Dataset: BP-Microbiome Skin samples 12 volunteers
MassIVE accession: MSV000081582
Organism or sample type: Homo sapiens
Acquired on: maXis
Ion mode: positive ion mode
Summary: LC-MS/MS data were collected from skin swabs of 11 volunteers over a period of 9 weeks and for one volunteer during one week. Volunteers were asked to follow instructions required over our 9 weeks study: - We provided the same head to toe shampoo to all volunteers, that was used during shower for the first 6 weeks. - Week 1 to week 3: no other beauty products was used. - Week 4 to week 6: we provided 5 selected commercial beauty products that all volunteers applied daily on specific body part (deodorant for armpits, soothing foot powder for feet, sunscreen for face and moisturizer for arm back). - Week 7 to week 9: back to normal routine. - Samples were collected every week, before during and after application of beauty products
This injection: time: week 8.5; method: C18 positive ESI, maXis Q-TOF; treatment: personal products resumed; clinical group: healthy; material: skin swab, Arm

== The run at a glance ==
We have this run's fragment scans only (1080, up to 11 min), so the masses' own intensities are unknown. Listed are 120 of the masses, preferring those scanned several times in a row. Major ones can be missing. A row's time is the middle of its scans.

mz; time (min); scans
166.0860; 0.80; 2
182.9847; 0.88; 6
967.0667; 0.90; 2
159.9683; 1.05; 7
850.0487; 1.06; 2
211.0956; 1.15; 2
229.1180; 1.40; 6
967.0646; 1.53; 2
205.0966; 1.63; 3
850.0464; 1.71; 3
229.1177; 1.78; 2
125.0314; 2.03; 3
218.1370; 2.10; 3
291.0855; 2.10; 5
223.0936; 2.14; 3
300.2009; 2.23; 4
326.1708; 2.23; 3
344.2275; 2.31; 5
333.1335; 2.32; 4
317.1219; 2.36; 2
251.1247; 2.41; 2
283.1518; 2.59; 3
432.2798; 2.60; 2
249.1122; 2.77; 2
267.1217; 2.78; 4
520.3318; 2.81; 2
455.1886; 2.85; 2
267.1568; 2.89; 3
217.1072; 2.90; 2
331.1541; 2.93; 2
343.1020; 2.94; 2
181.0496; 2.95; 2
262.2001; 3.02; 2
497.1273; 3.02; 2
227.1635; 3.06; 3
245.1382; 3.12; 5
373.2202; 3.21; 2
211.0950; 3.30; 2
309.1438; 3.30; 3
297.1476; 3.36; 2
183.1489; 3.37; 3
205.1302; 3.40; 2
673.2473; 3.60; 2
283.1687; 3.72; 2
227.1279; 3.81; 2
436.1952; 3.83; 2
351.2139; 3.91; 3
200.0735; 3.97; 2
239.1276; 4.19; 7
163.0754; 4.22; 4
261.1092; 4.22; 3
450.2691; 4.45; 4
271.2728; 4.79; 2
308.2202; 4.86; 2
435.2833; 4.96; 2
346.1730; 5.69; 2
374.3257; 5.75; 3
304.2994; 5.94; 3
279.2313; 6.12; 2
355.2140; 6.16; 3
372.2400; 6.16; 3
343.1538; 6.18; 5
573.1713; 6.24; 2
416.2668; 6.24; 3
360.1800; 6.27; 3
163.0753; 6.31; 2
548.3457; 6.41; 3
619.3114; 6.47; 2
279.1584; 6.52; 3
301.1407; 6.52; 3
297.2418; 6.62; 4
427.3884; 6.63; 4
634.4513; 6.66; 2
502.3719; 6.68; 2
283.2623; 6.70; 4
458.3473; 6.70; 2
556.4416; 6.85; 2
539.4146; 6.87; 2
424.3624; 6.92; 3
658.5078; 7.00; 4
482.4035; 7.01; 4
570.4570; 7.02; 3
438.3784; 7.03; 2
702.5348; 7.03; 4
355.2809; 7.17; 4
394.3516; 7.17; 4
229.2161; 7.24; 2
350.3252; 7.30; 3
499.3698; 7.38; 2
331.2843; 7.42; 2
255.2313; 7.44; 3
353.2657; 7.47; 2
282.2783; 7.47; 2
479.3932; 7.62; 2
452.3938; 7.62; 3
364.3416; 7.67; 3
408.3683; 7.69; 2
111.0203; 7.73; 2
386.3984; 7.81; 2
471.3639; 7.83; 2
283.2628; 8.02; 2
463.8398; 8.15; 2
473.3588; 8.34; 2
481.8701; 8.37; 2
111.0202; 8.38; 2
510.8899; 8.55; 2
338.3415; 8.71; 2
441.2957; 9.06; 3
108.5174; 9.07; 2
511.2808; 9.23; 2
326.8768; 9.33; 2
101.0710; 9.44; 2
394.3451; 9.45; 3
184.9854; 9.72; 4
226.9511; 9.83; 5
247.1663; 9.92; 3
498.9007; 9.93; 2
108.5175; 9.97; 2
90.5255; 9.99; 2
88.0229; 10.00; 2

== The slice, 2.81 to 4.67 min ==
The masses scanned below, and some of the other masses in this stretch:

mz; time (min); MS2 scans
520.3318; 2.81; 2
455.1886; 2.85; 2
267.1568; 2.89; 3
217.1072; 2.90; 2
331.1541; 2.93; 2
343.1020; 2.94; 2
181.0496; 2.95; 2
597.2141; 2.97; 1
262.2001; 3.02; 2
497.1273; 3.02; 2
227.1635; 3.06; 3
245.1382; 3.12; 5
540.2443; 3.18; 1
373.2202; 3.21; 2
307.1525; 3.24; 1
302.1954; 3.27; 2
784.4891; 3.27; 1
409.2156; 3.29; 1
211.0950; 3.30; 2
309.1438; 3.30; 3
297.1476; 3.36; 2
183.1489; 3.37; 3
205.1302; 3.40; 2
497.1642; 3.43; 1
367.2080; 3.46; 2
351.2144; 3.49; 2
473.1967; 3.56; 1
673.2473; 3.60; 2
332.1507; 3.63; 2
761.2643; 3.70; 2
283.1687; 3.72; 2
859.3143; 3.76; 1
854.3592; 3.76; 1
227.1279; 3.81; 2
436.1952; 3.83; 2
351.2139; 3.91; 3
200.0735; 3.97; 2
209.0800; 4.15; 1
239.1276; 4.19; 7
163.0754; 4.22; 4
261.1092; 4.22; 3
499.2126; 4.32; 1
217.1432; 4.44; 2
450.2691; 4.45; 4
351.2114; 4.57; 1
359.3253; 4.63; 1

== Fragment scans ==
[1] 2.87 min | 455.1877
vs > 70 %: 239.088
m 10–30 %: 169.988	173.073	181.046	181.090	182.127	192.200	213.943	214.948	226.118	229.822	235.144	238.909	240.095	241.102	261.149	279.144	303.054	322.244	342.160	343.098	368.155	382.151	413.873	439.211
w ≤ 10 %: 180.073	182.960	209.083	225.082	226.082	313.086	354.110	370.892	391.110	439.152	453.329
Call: Likely Lactone G (AA-DEG), O=C1CCCCC(=O)OCCOCCO1 (C10H16O5, [2M+Na]+). Another ion of the same compound would help confirm this. Estimated probability 0.84.
Assigned peaks:
- 181.046 = C7H10NaO4+
- 239.088 = C10H16NaO5+
- 241.102 = C19H13+
- 261.149 = C16H21O3+
- 279.144 = C12H23O7+
- 343.098 = C13H20NaO9+

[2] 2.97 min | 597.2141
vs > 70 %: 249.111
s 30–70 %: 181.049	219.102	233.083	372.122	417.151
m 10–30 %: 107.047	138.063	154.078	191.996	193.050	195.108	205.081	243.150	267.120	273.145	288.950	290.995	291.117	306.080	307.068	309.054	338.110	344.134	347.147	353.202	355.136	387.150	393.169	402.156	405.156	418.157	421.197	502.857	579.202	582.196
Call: Formula candidates: C23H37N2O16+ 0.22; C36H29N4O5+ 0.10. Neutral losses: H2O to 579.202, C6H12O6 to 417.151.

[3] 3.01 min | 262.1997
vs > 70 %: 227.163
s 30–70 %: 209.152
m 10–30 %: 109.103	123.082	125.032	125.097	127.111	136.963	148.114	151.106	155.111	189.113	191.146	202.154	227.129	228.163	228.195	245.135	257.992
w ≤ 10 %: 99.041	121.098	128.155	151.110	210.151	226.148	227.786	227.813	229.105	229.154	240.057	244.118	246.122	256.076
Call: Tentative composition C13H28NO4+. A better scan would help confirm this.

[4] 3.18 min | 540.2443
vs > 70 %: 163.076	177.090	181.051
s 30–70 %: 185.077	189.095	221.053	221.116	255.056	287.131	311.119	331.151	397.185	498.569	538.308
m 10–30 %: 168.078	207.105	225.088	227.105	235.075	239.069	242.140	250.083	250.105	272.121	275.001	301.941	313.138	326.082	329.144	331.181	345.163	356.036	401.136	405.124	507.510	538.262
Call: Tentative composition C26H38NO11+. Estimated probability 0.58.
Assigned peaks:
- 163.076 = C10H11O2+
- 177.090 = C11H13O2+
- 181.051 = C9H9O4+
- 221.116 = C13H17O3+
- 227.105 = C15H15O2+
- 235.075 = C16H11O2+
- 239.069 = C15H11O3+
- 242.140 = C12H20NO4+
- 250.105 = C13H16NO4+
- 275.001 = C9H7O10+
- 329.144 = C12H25O10+
- 331.151 = C19H23O5+
- 397.185 = C20H29O8+

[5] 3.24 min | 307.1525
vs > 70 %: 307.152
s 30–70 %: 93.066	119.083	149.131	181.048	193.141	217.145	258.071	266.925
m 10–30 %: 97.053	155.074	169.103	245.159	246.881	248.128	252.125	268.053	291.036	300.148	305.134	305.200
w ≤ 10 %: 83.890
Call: Tentative composition C15H24NaO5+. Another ion of the same compound would help confirm this.

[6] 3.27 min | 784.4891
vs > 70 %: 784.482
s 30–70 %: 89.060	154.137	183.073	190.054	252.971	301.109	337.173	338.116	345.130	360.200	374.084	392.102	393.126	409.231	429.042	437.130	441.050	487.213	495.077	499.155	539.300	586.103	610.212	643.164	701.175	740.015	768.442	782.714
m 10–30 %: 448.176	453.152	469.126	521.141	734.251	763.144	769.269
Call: Tentative composition C34H74NO18+. A better scan would help confirm this.

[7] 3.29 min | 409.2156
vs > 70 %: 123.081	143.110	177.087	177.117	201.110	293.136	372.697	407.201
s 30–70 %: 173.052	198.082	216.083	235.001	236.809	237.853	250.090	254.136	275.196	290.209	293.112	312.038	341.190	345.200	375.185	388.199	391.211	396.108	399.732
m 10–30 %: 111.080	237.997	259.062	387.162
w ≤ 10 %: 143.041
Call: Neutral losses: CH2O2 + H2O to 345.200. Small ions: 123.081 C8H11O+.

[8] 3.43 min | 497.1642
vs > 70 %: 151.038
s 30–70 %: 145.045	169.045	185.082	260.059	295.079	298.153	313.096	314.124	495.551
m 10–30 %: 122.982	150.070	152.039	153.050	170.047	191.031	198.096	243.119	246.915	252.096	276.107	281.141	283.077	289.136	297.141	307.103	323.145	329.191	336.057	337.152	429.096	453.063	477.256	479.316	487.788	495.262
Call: Tentative composition C23H29O12+. A better scan would help confirm this. Some main peaks are unassigned, so the spectrum may be mixed.

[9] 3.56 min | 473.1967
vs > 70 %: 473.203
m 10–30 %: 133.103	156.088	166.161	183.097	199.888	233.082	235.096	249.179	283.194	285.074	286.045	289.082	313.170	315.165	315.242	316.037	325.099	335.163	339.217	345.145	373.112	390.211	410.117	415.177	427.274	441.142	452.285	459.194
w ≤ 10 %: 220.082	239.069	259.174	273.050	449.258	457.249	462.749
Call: Tentative composition C20H34NaO11+. Another ion of the same compound would help confirm this. Some main peaks are unassigned, so the spectrum may be mixed.

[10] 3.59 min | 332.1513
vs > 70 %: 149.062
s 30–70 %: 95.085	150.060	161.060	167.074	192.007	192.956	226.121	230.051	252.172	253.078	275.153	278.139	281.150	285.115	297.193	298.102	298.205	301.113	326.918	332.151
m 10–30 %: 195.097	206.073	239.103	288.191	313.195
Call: Tentative composition C18H22NO5+. A better scan would help confirm this. Some main peaks are unassigned, so the spectrum may be mixed.

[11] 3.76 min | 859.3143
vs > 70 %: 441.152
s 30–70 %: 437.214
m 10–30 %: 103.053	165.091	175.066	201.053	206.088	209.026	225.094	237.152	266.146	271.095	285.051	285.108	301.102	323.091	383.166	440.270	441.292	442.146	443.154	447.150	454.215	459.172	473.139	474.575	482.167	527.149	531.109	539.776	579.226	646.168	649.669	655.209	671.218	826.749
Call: Tentatively syringaresinol, COc1cc(C2OCC3C(c4cc(OC)c(O)c(OC)c4)OCC23)cc(OC)c1O or a related isomer (C22H26O8, [2M+Na]+). Another ion of the same compound would help confirm this. Estimated probability 0.66.
Assigned peaks:
- 103.053 = C8H7+
- 165.091 = C10H13O2+
- 209.026 = C4H10NaO8+
- 285.051 = C17H10NaO3+
- 285.108 = C15H18NaO4+
- 527.149 = C25H28NaO11+
- 655.209 = C35H36NaO11+
- 671.218 = C37H35O12+

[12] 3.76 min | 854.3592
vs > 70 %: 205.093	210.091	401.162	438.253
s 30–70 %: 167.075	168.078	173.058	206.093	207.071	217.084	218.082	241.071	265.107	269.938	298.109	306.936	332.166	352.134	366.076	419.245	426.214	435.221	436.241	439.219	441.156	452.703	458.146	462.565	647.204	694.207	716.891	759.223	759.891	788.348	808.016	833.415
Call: Comes out with scan 11, and together they fit one molecule, C22H26O8, as [2M+Na]+ there and [2M+NH4]+ here. [2M+NH4]+ of C22H26O8; probably syringaresinol, COc1cc(C2OCC3C(c4cc(OC)c(O)c(OC)c4)OCC23)cc(OC)c1O or a near isomer. Another ion of the same compound would help confirm this. Estimated probability 0.80.
Assigned peaks:
- 173.058 = C11H9O2+
- 210.091 = C14H12NO+
- 217.084 = C13H13O3+
- 218.082 = C12H12NO3+
- 241.071 = C11H13O6+
- 265.107 = C14H17O5+
- 298.109 = C17H16NO4+
- 332.166 = C22H22NO2+
- 352.134 = C24H18NO2+
- 366.076 = C23H12NO4+
- 426.214 = C21H32NO8+
- 435.221 = C20H35O10+
- 694.207 = C35H36NO14+
- 788.348 = C40H54NO15+ (C4H2O lost)

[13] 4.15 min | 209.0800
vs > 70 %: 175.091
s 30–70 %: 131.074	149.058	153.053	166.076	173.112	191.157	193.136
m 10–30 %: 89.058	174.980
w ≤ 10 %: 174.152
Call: Neutral losses: H2S to 175.091, C2H4O2 to 149.058.

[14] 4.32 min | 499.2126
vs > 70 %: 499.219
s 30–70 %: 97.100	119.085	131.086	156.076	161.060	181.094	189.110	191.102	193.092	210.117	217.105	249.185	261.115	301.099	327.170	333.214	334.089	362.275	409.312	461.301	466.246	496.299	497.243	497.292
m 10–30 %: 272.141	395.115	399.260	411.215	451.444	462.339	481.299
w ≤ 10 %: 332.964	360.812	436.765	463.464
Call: Small ions: 131.086 C10H11+, 97.100 C7H13+.

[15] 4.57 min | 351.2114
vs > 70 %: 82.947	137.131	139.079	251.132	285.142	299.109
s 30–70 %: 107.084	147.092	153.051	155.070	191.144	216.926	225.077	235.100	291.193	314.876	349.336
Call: Tentative composition C18H32NaO5+. Another ion of the same compound would help confirm this. Some main peaks are unassigned, so the spectrum may be mixed.

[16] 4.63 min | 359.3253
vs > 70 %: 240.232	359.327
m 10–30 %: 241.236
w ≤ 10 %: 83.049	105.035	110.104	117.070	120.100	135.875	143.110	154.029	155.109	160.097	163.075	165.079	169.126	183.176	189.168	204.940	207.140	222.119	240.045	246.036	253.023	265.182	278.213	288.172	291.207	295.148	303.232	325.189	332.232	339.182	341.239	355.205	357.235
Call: Tentatively CCCCCCCCCCCC(=O)NCCC[N+](C)(C)CC(O)CO or a related isomer (C20H43N2O3, [M]+). Estimated probability 0.69. Class: Fatty Acyls. A better scan would help confirm this.
Assigned peaks:
- 83.049 = C5H7O+
- 105.035 = C7H5O+
- 117.070 = C9H9+
- 160.097 = C7H14NO3+
- 240.232 = C15H30NO+
- 359.327 = C20H43N2O3+ precursor

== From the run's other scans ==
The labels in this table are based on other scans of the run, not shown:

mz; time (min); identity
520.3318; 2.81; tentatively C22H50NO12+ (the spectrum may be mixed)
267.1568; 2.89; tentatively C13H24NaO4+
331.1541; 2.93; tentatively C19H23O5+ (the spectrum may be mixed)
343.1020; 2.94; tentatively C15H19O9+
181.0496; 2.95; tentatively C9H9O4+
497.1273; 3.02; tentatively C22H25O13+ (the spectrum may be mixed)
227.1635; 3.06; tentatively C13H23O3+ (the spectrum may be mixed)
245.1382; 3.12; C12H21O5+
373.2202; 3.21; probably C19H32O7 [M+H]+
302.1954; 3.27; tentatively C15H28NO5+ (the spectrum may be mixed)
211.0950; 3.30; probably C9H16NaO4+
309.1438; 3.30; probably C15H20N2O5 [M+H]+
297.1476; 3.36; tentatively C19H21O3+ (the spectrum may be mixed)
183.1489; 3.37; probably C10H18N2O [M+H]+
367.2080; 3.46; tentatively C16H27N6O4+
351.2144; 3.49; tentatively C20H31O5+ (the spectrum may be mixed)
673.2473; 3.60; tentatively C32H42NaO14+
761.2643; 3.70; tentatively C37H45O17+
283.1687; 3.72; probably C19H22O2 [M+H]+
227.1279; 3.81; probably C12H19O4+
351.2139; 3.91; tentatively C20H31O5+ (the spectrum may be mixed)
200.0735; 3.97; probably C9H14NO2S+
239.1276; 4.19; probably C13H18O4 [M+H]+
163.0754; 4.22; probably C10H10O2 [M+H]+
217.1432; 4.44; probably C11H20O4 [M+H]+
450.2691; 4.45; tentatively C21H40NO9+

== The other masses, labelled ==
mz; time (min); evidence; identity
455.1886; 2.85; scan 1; likely Lactone G (AA-DEG), C10H16O5 [2M+Na]+, usually a lab contaminant
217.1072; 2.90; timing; probably [M+H]+ of the molecule that gives 455.1886 (likely Lactone G (AA-DEG)), usually a lab contaminant
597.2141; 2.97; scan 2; unlabelled
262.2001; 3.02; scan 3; tentatively C13H28NO4+
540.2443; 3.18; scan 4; tentatively C26H38NO11+
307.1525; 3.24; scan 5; tentatively C15H24NaO5+
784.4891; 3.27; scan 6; tentatively C34H74NO18+
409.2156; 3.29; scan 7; unlabelled
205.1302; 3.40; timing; probably [M+Na]+ of the molecule that gives 183.1489 (C10H18N2O)
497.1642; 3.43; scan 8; tentatively C23H29O12+ (the spectrum may be mixed)
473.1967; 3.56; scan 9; tentatively C20H34NaO11+ (the spectrum may be mixed)
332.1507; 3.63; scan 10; tentatively C18H22NO5+ (the spectrum may be mixed)
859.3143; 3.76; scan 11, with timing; probably [2M+Na]+ of the molecule that gives 854.3592 (likely syringaresinol or an isomer)
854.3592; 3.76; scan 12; likely syringaresinol or an isomer, C22H26O8 [2M+NH4]+
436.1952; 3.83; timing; probably [M+NH4]+ of the molecule that gives 854.3592 (likely syringaresinol or an isomer)
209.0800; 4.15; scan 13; unlabelled
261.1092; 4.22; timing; probably [M+Na]+ of the molecule that gives 239.1276 (C13H18O4)
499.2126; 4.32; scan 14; unlabelled
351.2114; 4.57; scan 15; tentatively C18H32NaO5+ (the spectrum may be mixed)
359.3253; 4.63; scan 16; tentatively CCCCCCCCCCCC(=O)NCCC[N+](C)(C)CC(O)CO or an isomer, C20H43N2O3 [M]+, usually a lab contaminant

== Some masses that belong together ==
- At 2.85 min, 2 masses probably come from one molecule, likely Lactone G (AA-DEG) (C10H16O5), usually a lab contaminant: 455.1886 [2M+Na]+ and 217.1072 [M+H]+.
- At 3.37 min, 2 masses probably come from one molecule, C10H18N2O: 183.1489 [M+H]+ and 205.1302 [M+Na]+.
- At 3.76 min, 3 masses probably come from one molecule, likely syringaresinol or an isomer (C22H26O8): 854.3592 [2M+NH4]+, 436.1952 [M+NH4]+ and 859.3143 [2M+Na]+.
- At 4.19 min, 2 masses probably come from one molecule, C13H18O4: 239.1276 [M+H]+ and 261.1092 [M+Na]+.